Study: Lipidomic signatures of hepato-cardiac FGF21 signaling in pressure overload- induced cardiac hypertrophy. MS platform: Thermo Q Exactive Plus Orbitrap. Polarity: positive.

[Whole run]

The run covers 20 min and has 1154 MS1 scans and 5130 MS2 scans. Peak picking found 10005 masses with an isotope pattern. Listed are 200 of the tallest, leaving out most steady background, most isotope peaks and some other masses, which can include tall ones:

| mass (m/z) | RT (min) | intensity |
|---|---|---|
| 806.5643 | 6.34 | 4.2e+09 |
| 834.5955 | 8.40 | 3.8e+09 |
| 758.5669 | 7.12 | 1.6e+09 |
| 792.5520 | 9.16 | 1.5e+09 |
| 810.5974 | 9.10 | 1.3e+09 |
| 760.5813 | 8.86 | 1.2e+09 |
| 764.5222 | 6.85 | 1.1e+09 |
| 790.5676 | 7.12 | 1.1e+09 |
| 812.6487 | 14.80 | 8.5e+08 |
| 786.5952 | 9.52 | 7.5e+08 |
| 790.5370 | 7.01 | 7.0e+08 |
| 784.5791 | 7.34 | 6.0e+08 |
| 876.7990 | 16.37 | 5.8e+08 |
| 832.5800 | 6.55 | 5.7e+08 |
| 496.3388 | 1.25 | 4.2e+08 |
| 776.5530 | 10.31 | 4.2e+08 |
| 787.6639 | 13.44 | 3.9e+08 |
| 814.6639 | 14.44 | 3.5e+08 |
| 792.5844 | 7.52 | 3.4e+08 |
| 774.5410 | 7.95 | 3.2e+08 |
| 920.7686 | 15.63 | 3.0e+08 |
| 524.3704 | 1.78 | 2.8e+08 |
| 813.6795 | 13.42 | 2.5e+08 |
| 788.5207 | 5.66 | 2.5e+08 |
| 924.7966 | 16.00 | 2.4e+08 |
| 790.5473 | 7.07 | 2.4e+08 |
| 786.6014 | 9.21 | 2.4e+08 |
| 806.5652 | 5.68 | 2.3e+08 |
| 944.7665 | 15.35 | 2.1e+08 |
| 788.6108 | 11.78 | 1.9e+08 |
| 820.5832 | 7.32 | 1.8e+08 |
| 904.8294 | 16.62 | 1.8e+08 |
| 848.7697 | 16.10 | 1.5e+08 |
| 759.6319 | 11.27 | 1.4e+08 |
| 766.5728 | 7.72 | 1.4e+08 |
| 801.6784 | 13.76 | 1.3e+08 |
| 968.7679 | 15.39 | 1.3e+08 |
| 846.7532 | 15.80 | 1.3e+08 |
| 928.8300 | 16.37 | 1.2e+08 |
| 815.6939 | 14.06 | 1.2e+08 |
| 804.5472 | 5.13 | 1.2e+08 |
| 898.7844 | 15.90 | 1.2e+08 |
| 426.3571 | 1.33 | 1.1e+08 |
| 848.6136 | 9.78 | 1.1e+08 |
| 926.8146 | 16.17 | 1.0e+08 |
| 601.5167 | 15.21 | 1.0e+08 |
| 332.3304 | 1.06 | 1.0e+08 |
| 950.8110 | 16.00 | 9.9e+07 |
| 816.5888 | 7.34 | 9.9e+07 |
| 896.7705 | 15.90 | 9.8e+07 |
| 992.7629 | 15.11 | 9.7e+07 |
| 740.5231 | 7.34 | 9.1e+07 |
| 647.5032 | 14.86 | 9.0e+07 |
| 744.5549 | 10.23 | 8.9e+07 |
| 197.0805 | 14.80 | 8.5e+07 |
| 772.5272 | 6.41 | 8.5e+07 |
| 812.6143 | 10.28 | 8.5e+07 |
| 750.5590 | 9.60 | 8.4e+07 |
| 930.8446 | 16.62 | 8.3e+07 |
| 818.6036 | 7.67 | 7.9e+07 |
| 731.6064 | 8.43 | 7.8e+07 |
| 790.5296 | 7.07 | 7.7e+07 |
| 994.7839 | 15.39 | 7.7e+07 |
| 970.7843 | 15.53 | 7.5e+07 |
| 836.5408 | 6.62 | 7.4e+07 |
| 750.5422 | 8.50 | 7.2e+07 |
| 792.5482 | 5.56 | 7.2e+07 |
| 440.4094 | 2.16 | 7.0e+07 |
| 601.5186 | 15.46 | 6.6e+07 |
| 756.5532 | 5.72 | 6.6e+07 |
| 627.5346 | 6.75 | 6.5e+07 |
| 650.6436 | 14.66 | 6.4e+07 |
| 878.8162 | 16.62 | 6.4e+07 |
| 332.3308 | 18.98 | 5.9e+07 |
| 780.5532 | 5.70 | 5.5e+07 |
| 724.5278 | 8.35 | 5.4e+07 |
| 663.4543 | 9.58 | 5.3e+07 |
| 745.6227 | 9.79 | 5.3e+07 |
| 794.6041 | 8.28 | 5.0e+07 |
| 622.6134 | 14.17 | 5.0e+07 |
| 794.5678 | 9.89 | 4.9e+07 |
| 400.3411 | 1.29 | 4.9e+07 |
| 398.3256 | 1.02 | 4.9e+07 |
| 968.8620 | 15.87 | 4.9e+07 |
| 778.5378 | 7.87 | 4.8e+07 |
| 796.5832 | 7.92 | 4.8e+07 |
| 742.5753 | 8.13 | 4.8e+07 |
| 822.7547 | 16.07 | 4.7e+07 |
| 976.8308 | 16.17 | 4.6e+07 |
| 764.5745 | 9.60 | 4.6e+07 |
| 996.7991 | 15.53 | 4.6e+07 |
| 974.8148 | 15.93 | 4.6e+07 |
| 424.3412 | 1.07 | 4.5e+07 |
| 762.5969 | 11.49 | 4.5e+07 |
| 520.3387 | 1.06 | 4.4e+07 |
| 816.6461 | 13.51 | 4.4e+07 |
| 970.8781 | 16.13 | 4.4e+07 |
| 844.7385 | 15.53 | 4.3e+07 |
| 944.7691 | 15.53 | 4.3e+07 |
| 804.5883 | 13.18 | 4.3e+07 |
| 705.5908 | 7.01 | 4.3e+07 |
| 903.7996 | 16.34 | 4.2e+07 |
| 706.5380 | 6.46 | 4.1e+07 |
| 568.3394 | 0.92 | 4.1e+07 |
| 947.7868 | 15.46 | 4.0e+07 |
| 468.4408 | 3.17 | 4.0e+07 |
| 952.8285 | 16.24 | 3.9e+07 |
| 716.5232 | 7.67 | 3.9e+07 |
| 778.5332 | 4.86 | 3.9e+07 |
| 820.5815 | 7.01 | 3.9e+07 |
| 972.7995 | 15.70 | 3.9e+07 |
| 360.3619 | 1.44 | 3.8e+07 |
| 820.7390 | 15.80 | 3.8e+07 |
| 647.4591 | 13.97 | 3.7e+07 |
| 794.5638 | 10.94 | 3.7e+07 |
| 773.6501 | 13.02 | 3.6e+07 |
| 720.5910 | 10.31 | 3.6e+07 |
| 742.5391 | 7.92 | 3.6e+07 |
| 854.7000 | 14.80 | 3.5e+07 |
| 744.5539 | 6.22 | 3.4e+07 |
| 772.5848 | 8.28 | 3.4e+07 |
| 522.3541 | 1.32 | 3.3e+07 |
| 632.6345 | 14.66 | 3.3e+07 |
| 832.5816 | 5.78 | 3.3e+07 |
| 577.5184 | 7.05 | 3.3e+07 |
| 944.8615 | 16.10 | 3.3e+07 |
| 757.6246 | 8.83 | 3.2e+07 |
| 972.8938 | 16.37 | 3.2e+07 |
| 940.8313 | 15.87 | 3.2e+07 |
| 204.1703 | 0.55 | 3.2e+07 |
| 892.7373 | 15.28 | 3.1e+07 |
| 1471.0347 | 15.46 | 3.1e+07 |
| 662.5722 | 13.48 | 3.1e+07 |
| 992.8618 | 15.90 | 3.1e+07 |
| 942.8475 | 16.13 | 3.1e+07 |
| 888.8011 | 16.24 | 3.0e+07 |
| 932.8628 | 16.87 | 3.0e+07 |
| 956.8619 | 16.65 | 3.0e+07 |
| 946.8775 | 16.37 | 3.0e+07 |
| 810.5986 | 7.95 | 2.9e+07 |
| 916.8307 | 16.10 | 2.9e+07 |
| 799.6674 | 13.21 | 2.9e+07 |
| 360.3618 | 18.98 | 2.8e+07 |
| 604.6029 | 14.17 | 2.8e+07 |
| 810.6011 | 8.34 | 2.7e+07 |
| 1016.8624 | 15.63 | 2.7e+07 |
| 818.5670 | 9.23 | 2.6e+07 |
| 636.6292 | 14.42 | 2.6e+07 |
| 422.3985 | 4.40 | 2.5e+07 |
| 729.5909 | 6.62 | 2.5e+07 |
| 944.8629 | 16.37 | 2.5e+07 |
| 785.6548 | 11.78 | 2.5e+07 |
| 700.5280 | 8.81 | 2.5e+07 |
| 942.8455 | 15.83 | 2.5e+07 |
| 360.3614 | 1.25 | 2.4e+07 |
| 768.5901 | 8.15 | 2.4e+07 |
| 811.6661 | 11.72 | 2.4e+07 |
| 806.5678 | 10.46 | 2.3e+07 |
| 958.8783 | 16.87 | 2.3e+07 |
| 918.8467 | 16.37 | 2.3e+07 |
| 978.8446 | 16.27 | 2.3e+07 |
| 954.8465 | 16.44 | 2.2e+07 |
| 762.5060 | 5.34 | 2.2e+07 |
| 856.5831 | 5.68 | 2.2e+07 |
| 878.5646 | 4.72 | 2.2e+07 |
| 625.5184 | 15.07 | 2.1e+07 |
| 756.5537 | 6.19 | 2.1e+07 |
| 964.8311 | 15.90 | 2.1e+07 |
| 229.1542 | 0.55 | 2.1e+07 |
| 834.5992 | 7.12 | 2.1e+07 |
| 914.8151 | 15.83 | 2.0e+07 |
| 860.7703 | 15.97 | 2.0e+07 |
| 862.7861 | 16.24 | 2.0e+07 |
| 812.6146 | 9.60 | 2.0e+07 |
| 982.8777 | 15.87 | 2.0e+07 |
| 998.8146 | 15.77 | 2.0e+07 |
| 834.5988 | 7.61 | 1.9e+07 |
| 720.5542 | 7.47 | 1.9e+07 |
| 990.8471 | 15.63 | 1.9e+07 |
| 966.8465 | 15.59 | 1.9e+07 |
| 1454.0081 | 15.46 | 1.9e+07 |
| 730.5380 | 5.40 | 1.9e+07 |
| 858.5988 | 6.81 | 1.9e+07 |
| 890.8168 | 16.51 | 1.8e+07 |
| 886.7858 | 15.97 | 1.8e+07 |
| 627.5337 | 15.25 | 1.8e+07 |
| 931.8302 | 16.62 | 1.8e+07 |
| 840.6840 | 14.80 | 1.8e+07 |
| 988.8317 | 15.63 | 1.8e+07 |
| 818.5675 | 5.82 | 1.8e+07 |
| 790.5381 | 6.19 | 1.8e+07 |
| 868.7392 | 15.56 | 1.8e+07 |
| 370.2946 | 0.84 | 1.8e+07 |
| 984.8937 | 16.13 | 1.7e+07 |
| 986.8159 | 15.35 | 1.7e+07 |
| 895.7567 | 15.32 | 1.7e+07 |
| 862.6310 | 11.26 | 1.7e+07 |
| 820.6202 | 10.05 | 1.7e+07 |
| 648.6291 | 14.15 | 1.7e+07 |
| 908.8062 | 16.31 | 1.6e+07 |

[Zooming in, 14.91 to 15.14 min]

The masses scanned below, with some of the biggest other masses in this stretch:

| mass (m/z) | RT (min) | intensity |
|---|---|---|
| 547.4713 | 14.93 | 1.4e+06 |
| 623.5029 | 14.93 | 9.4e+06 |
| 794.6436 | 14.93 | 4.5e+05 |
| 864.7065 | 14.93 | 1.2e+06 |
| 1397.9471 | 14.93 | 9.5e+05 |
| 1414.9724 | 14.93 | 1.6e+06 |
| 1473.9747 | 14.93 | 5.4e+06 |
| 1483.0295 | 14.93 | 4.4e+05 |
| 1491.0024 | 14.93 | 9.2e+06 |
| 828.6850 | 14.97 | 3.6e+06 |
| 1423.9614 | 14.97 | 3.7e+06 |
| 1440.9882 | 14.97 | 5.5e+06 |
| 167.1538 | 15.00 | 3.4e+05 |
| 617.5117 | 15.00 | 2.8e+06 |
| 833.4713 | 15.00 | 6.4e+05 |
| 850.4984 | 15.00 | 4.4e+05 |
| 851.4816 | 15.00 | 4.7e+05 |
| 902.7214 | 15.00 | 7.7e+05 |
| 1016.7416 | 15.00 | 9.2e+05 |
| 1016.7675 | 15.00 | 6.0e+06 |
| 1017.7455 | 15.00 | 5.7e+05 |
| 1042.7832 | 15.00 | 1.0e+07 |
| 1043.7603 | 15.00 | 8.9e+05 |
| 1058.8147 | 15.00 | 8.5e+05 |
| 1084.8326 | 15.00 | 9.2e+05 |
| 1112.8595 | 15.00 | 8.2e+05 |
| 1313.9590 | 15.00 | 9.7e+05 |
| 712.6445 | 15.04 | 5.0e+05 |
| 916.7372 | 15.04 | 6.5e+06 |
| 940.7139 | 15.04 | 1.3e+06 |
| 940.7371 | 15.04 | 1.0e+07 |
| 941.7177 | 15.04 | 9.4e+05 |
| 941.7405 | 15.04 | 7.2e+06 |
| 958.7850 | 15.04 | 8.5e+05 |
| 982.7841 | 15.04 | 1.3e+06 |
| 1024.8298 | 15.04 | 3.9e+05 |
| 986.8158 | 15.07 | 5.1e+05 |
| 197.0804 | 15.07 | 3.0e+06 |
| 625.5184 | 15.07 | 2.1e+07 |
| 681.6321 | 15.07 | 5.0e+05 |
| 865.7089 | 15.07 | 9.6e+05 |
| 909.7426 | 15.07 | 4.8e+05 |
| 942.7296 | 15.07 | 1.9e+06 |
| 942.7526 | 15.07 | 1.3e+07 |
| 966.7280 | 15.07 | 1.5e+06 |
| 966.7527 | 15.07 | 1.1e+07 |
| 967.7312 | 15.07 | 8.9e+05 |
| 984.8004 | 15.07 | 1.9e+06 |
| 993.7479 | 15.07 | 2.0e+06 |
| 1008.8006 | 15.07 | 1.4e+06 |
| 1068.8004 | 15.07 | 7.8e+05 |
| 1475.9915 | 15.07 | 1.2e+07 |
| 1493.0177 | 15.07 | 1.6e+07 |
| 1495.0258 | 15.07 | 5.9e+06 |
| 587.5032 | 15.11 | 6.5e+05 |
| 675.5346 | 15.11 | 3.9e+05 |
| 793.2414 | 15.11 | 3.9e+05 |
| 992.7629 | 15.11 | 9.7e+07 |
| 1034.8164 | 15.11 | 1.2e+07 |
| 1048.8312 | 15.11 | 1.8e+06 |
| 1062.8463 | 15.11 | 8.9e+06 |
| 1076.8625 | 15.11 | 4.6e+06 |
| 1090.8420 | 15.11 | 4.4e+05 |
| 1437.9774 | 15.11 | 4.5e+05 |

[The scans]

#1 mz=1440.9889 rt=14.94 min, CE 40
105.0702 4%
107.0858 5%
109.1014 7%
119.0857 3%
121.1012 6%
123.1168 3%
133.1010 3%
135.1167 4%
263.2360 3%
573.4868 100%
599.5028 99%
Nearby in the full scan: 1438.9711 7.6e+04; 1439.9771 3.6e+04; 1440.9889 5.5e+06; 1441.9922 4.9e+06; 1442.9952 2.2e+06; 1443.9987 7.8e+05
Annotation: Ion formula probably C79H144NO17P2+. Much of the strong signal is not assigned to this ion.

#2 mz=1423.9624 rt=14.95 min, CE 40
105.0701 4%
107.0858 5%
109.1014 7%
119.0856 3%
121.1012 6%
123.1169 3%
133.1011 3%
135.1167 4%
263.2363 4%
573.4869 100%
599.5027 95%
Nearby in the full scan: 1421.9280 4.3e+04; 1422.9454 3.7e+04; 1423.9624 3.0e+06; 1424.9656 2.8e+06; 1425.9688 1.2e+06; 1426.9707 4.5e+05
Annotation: Ion formula C79H141O17P2+; adduct and structure open. Much of the strong signal is not assigned to this ion.

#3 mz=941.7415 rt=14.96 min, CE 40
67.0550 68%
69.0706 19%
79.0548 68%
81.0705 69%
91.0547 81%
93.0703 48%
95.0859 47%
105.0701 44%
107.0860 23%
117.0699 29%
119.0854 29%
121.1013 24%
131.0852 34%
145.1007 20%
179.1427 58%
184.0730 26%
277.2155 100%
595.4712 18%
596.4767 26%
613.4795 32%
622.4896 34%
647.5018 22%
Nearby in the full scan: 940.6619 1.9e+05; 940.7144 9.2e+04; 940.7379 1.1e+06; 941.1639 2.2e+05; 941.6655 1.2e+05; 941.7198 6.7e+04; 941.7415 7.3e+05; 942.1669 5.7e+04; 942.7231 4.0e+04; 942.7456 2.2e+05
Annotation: Ion formula probably C61H98NO6+.

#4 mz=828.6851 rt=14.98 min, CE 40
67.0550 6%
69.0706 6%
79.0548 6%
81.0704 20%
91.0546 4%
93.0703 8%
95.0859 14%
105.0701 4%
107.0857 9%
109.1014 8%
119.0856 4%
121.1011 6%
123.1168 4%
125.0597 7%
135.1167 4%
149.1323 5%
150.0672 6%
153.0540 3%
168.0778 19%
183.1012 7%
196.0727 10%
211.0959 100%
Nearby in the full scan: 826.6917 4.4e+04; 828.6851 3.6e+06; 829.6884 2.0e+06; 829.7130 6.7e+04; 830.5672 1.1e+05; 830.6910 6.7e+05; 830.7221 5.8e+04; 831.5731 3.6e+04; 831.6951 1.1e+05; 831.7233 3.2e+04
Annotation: Ion formula probably C55H90NO4+. Estimated probability 0.52.
Assigned peaks: 67.0550: C5H7+ | 69.0706: C5H9+ | 79.0548: C6H7+ | 81.0704: C6H9+ | 93.0703: C7H9+ | 95.0859: C7H11+ | 107.0857: C8H11+ | 109.1014: C8H13+ | 121.1011: C9H13+ | 125.0597: C7H9O2+ | 135.1167: C10H15+ | 149.1323: C11H17+ | 168.0778: C9H12O3+• | 183.1012: C10H15O3+ | 211.0959: C11H15O4+

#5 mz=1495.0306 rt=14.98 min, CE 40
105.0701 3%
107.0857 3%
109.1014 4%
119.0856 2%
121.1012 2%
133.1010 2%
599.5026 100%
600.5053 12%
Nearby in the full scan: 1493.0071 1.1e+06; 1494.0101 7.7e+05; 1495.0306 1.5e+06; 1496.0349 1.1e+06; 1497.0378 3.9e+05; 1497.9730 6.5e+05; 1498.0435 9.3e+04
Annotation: Ion formula probably C83H148NO17P2+. What was isolated is the M+2 isotope of that ion.

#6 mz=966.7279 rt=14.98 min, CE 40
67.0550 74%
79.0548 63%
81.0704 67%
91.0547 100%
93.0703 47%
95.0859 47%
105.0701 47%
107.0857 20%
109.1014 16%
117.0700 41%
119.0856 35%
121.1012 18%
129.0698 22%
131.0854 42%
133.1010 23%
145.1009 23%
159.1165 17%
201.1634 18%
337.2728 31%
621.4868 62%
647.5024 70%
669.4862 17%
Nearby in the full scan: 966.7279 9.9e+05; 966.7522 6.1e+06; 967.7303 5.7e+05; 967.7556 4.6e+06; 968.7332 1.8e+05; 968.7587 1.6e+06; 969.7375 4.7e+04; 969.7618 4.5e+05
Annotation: By mass alone: 159.1165 C12H15+, 145.1009 C11H13+, 133.1010 C10H13+, 131.0854 C10H11+, 129.0698 C10H9+, 121.1012 C9H13+, 119.0856 C9H11+, 117.0700 C9H9+, 109.1014 C8H13+, 107.0857 C8H11+, 105.0701 C8H9+, 95.0859 C7H11+, 93.0703 C7H9+, 91.0547 C7H7+, 81.0704 C6H9+, 79.0548 C6H7+, 67.0550 C5H7+. The spectrum may be mixed.

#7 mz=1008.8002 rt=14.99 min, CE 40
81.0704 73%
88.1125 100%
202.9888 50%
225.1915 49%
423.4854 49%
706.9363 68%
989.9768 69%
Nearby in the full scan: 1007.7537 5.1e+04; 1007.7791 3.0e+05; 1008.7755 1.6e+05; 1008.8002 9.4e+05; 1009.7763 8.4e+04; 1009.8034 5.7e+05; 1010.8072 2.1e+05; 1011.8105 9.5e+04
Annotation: Ion formula probably C64H107NNaO6+. This ion alone may not settle the call. Much of the strong signal is not assigned to this ion.

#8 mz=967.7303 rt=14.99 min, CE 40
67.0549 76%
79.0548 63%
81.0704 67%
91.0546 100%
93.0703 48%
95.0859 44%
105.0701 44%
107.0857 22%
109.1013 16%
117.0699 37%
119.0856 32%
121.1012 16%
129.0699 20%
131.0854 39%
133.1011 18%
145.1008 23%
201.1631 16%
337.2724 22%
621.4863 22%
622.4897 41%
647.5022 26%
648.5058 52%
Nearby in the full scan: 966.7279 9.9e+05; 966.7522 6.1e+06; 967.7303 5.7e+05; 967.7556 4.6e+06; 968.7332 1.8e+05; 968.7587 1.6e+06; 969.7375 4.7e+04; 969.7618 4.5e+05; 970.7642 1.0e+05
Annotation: By mass alone: 145.1008 C11H13+, 133.1011 C10H13+, 131.0854 C10H11+, 129.0699 C10H9+, 121.1012 C9H13+, 119.0856 C9H11+, 117.0699 C9H9+, 109.1013 C8H13+, 107.0857 C8H11+, 105.0701 C8H9+, 95.0859 C7H11+, 93.0703 C7H9+, 91.0546 C7H7+, 81.0704 C6H9+, 79.0548 C6H7+, 67.0549 C5H7+. The spectrum may be mixed.

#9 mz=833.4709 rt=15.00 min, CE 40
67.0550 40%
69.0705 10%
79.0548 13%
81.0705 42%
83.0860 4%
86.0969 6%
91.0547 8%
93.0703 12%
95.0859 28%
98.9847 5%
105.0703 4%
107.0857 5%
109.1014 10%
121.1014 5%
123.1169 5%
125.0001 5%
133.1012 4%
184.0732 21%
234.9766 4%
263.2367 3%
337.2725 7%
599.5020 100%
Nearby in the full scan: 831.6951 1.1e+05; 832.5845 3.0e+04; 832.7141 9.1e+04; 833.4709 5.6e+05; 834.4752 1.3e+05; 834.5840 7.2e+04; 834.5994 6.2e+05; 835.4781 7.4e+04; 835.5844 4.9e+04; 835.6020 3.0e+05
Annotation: By mass alone: 121.1014 C9H13+, 109.1014 C8H13+, 107.0857 C8H11+, 95.0859 C7H11+, 93.0703 C7H9+, 91.0547 C7H7+, 86.0969 C5H12N+, 81.0705 C6H9+, 79.0548 C6H7+, 69.0705 C5H9+, 67.0550 C5H7+.

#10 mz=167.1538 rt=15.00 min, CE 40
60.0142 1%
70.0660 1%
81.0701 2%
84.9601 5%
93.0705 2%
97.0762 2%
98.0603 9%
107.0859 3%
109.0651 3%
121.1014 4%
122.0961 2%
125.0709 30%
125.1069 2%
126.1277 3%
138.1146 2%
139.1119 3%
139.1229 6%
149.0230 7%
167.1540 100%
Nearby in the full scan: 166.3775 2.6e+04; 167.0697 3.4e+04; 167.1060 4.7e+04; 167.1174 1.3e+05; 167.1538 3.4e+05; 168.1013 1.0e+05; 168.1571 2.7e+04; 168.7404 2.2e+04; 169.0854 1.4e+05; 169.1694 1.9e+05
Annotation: Ion formula probably C10H19N2+.

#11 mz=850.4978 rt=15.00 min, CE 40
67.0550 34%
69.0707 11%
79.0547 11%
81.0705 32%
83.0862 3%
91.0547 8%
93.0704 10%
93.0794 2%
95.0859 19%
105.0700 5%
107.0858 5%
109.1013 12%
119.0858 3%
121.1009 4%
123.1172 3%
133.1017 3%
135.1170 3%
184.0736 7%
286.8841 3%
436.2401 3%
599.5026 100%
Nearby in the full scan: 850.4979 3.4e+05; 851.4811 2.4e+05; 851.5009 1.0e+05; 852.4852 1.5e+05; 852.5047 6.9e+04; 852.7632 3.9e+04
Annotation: By mass alone: 109.1013 C8H13+, 107.0858 C8H11+, 105.0700 C8H9+, 95.0859 C7H11+, 93.0704 C7H9+, 91.0547 C7H7+, 81.0705 C6H9+, 79.0547 C6H7+, 69.0707 C5H9+, 67.0550 C5H7+.

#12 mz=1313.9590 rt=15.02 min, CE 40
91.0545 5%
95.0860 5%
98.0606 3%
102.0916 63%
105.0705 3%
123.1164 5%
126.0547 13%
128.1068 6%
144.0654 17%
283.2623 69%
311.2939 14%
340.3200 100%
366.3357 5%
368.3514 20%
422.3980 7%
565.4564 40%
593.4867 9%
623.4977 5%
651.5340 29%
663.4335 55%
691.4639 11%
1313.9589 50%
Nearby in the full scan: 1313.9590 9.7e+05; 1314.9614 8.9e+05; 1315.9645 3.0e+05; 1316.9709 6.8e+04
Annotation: By mass alone: 144.0654 C6H10NO3+, 95.0860 C7H11+, 91.0545 C7H7+.

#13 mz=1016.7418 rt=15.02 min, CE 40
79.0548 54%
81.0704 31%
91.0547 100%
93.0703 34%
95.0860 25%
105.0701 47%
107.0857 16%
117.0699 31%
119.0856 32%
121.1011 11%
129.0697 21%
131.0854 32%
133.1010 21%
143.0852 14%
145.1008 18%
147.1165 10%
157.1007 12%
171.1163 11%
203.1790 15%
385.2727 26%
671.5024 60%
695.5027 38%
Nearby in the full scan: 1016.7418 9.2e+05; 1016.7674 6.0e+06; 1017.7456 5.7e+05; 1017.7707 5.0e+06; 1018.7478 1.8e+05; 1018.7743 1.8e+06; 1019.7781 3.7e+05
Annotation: By mass alone: 147.1165 C11H15+, 145.1008 C11H13+, 143.0852 C11H11+, 133.1010 C10H13+, 131.0854 C10H11+, 129.0697 C10H9+, 121.1011 C9H13+, 119.0856 C9H11+, 117.0699 C9H9+, 107.0857 C8H11+, 105.0701 C8H9+, 95.0860 C7H11+, 93.0703 C7H9+, 91.0547 C7H7+, 81.0704 C6H9+, 79.0548 C6H7+. The spectrum may be mixed.

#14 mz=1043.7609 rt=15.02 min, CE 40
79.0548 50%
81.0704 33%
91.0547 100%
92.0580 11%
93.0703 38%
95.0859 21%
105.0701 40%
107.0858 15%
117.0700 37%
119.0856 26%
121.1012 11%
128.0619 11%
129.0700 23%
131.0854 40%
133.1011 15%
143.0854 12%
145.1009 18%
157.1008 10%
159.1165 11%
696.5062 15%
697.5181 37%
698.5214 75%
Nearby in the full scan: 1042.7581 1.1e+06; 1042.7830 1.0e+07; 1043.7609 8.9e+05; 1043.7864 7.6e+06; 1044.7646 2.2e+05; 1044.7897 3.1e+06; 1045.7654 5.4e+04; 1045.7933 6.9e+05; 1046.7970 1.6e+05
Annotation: By mass alone: 159.1165 C12H15+, 157.1008 C12H13+, 145.1009 C11H13+, 143.0854 C11H11+, 133.1011 C10H13+, 131.0854 C10H11+, 129.0700 C10H9+, 121.1012 C9H13+, 119.0856 C9H11+, 117.0700 C9H9+, 107.0858 C8H11+, 105.0701 C8H9+, 95.0859 C7H11+, 93.0703 C7H9+, 91.0547 C7H7+, 81.0704 C6H9+, 79.0548 C6H7+. The spectrum may be mixed.

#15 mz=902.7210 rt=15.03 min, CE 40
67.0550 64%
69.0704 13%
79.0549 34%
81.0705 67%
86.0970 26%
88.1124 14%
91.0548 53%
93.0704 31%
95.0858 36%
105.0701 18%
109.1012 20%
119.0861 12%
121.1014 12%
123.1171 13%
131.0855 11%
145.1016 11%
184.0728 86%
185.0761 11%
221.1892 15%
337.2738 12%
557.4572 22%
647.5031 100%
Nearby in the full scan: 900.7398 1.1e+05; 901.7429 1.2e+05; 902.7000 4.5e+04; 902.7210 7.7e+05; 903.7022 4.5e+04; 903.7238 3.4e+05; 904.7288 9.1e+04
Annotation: By mass alone: 145.1016 C11H13+, 131.0855 C10H11+, 123.1171 C9H15+, 121.1014 C9H13+, 119.0861 C9H11+, 109.1012 C8H13+, 105.0701 C8H9+, 95.0858 C7H11+, 93.0704 C7H9+, 91.0548 C7H7+, 88.1124 C5H14N+, 86.0970 C5H12N+, 81.0705 C6H9+, 79.0549 C6H7+, 69.0704 C5H9+, 67.0550 C5H7+.

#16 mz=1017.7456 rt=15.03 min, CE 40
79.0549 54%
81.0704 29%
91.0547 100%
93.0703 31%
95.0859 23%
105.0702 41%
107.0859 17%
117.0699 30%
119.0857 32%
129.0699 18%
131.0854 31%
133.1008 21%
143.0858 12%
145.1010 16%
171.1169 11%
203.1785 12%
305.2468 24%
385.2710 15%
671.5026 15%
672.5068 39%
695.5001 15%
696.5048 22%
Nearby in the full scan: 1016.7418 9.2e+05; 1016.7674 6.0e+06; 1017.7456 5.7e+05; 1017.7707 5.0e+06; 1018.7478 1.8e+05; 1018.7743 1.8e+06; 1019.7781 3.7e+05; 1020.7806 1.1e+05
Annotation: By mass alone: 171.1169 C13H15+, 145.1010 C11H13+, 143.0858 C11H11+, 133.1008 C10H13+, 131.0854 C10H11+, 129.0699 C10H9+, 119.0857 C9H11+, 117.0699 C9H9+, 107.0859 C8H11+, 105.0702 C8H9+, 95.0859 C7H11+, 93.0703 C7H9+, 91.0547 C7H7+, 81.0704 C6H9+, 79.0549 C6H7+. The spectrum may be mixed.

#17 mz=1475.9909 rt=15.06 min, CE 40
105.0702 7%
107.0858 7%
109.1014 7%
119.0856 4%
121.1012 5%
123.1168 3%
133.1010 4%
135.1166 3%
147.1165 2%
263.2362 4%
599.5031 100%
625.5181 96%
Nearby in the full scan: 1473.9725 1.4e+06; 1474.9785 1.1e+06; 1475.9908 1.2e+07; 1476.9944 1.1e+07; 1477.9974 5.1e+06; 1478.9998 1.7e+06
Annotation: Ion formula probably C83H145O17P2+. Much of the strong signal is not assigned to this ion.

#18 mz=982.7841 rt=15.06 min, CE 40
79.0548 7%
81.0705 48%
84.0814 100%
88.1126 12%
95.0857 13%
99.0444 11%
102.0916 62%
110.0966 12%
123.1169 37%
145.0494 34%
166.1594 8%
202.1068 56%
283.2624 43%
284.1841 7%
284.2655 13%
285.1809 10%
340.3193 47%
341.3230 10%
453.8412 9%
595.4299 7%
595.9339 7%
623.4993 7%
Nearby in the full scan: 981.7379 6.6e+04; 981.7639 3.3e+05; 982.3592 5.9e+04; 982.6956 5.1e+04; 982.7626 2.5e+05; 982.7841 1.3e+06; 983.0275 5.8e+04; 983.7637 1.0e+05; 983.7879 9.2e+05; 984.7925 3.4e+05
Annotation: By mass alone: 166.1594 C11H20N+, 123.1169 C9H15+, 110.0966 C7H12N+, 95.0857 C7H11+, 88.1126 C5H14N+, 84.0814 C5H10N+, 81.0705 C6H9+, 79.0548 C6H7+.

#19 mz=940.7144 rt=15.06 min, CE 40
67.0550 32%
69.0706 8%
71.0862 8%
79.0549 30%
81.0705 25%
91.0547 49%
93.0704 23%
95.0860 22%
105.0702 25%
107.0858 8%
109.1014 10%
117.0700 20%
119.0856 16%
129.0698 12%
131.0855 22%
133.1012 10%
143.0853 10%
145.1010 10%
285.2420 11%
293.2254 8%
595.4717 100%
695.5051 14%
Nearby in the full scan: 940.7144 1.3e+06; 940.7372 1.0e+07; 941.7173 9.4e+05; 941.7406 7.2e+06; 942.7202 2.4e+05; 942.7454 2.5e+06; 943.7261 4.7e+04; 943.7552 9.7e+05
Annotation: By mass alone: 145.1010 C11H13+, 143.0853 C11H11+, 133.1012 C10H13+, 131.0855 C10H11+, 129.0698 C10H9+, 119.0856 C9H11+, 117.0700 C9H9+, 109.1014 C8H13+, 107.0858 C8H11+, 105.0702 C8H9+, 95.0860 C7H11+, 93.0704 C7H9+, 91.0547 C7H7+, 81.0705 C6H9+, 79.0549 C6H7+, 71.0862 C5H11+, 69.0706 C5H9+, 67.0550 C5H7+. The spectrum may be mixed.

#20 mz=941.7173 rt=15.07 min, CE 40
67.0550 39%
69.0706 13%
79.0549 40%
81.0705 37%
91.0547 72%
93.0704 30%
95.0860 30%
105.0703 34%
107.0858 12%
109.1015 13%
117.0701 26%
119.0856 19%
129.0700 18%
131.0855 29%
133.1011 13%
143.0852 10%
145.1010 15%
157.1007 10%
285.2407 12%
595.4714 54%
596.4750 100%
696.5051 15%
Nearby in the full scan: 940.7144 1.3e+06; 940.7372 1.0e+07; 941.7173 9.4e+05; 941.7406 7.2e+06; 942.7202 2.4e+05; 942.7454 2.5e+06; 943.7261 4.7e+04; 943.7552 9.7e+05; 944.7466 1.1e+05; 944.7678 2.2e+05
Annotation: By mass alone: 145.1010 C11H13+, 143.0852 C11H11+, 133.1011 C10H13+, 131.0855 C10H11+, 129.0700 C10H9+, 119.0856 C9H11+, 117.0701 C9H9+, 109.1015 C8H13+, 107.0858 C8H11+, 105.0703 C8H9+, 95.0860 C7H11+, 93.0704 C7H9+, 91.0547 C7H7+, 81.0705 C6H9+, 79.0549 C6H7+, 69.0706 C5H9+, 67.0550 C5H7+. The spectrum may be mixed.

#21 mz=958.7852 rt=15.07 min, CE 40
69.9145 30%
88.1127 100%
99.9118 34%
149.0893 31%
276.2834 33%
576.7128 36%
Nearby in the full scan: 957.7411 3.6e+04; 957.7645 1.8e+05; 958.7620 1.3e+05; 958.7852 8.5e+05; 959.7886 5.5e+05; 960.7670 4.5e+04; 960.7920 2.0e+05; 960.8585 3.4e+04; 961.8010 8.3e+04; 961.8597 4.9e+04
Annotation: Ion formula probably C62H104NO6+. Estimated probability 0.61.

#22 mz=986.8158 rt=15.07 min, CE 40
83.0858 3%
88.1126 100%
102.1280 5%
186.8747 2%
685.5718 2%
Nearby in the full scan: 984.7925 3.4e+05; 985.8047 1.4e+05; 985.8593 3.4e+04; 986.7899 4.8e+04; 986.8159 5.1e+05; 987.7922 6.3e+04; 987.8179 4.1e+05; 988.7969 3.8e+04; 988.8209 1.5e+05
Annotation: Ion formula probably C64H108NO6+. Estimated probability 0.59.
Assigned peaks: 88.1126: C5H14N+ | 102.1280: C6H16N+
Ranked candidates for C64H104O6 [M+NH4]+: CCCCCCCCCCCCCCCCCCOC(=O)CCCC(C)(C)c1ccc2c(c1)C(=O)c1cc(C(C)(C)CCCC(=O)OCCCCCCCCCCCCCCCCCC)ccc1C2=O, p=0.07 | CCCCCCCCCCCCCCCCCCOC(=O)CCCC(C)(C)c1ccc2c(c1)C(=O)c1ccc(C(C)(C)CCCC(=O)OCCCCCCCCCCCCCCCCCC)cc1C2=O, p=0.03 | none of these, p=0.90

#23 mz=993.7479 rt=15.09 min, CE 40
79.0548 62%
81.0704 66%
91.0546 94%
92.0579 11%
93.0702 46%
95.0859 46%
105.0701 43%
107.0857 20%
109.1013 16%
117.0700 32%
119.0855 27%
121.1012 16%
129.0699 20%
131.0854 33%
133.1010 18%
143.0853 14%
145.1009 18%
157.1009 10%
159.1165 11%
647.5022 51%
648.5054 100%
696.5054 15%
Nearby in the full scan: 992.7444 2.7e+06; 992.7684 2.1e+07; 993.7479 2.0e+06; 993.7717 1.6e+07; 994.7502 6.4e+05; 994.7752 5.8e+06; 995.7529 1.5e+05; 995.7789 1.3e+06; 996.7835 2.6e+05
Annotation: By mass alone: 159.1165 C12H15+, 157.1009 C12H13+, 145.1009 C11H13+, 143.0853 C11H11+, 133.1010 C10H13+, 131.0854 C10H11+, 129.0699 C10H9+, 121.1012 C9H13+, 119.0855 C9H11+, 117.0700 C9H9+, 109.1013 C8H13+, 107.0857 C8H11+, 105.0701 C8H9+, 95.0859 C7H11+, 93.0702 C7H9+, 91.0546 C7H7+, 81.0704 C6H9+, 79.0548 C6H7+. The spectrum may be mixed.

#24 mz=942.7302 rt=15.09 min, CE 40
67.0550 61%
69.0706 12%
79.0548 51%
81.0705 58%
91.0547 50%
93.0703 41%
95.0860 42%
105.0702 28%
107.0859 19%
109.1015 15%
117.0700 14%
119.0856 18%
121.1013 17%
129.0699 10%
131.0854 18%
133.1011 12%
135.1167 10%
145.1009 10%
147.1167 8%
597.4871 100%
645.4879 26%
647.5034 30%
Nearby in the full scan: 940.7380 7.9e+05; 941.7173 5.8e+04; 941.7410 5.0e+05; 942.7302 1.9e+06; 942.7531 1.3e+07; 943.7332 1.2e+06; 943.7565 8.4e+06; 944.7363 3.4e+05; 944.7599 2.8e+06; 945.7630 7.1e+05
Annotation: By mass alone: 147.1167 C11H15+, 145.1009 C11H13+, 135.1167 C10H15+, 133.1011 C10H13+, 131.0854 C10H11+, 129.0699 C10H9+, 121.1013 C9H13+, 119.0856 C9H11+, 117.0700 C9H9+, 109.1015 C8H13+, 107.0859 C8H11+, 105.0702 C8H9+, 95.0860 C7H11+, 93.0703 C7H9+, 91.0547 C7H7+, 81.0705 C6H9+, 79.0548 C6H7+, 69.0706 C5H9+, 67.0550 C5H7+. The spectrum may be mixed.

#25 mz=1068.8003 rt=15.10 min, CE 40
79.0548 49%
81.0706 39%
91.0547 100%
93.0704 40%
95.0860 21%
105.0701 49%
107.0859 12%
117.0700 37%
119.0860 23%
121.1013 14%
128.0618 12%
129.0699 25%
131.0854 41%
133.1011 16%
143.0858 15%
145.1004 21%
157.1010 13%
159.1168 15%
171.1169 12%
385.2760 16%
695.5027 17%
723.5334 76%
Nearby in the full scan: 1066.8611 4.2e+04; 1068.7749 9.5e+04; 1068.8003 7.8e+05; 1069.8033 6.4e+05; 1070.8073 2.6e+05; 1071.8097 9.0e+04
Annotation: Formula only (level 4): ion C71H106NO6+; adduct uncertain.
Assigned peaks: 79.0548: C6H7+ | 81.0706: C6H9+ | 91.0547: C7H7+ | 93.0704: C7H9+ | 95.0860: C7H11+ | 105.0701: C8H9+ | 107.0859: C8H11+ | 117.0700: C9H9+ | 119.0860: C9H11+ | 121.1013: C9H13+ | 128.0618: C10H8+• | 129.0699: C10H9+ | 131.0854: C10H11+ | 133.1011: C10H13+ | 143.0858: C11H11+ | 157.1010: C12H13+ | 159.1168: C12H15+ | 171.1169: C13H15+ | 385.2760: C25H37O3+ | 695.5027: C47H67O4+ | 723.5334: C49H71O4+

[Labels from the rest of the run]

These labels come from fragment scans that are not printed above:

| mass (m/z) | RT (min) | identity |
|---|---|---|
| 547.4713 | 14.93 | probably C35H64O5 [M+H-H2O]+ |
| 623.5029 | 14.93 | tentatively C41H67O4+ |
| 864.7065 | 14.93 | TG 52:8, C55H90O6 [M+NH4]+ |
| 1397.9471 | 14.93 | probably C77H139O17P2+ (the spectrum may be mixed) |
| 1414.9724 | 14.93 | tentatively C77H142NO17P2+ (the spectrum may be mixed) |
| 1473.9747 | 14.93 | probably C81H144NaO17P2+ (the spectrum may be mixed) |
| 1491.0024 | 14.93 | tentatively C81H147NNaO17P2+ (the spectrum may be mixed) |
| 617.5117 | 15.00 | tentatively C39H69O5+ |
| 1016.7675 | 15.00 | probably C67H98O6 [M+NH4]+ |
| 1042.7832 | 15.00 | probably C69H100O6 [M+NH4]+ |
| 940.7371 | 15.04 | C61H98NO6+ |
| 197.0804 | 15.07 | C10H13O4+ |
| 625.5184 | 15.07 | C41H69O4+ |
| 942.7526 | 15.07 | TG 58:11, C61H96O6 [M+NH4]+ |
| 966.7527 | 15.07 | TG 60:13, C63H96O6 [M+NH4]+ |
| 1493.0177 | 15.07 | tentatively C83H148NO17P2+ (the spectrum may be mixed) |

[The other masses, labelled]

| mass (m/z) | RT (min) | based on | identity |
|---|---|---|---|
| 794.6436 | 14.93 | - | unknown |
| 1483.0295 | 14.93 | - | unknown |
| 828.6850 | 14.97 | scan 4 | tentatively C55H90NO4+ |
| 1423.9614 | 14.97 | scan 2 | probably C79H141O17P2+ (the spectrum may be mixed) |
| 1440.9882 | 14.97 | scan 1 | tentatively C79H144NO17P2+ (the spectrum may be mixed) |
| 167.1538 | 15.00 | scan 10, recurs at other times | tentatively C10H19N2+ (perhaps background, or a peak's tail) |
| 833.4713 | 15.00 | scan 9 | unknown |
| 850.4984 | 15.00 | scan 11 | unknown |
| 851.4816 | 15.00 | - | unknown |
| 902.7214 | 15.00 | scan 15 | unknown |
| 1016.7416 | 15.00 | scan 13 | unknown |
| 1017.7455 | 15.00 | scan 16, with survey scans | probably an isotope peak of 1016.7416 |
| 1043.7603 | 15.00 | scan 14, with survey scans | probably an isotope peak of 1042.7582 |
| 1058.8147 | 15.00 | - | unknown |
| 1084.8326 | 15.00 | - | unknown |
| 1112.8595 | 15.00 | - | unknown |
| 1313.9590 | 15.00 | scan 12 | unknown |
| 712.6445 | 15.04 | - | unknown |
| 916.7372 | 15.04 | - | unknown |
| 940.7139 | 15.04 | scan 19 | unknown |
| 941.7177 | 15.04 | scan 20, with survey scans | probably an isotope peak of 940.7139 |
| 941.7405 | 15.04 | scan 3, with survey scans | probably an isotope peak of 940.7371 |
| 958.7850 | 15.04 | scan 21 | tentatively C62H104NO6+ |
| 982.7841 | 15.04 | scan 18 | unknown |
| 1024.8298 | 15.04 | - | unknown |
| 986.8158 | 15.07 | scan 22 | tentatively C64H108NO6+ |
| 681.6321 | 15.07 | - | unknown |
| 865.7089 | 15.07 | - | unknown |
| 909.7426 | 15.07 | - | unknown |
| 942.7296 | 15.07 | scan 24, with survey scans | probably an isotope peak of 940.7371 |
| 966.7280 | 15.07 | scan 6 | unknown |
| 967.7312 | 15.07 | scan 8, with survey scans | probably an isotope peak of 966.7280 |
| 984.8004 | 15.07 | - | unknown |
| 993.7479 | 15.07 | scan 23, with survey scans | probably an isotope peak of 992.7444 |
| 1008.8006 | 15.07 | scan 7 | tentatively C64H107NNaO6+ (the spectrum may be mixed) |
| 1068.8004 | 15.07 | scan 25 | C71H106NO6+ |
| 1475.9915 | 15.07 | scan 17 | tentatively C83H145O17P2+ (the spectrum may be mixed) |
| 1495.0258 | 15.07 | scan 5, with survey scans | probably an isotope peak of 1493.0177 |
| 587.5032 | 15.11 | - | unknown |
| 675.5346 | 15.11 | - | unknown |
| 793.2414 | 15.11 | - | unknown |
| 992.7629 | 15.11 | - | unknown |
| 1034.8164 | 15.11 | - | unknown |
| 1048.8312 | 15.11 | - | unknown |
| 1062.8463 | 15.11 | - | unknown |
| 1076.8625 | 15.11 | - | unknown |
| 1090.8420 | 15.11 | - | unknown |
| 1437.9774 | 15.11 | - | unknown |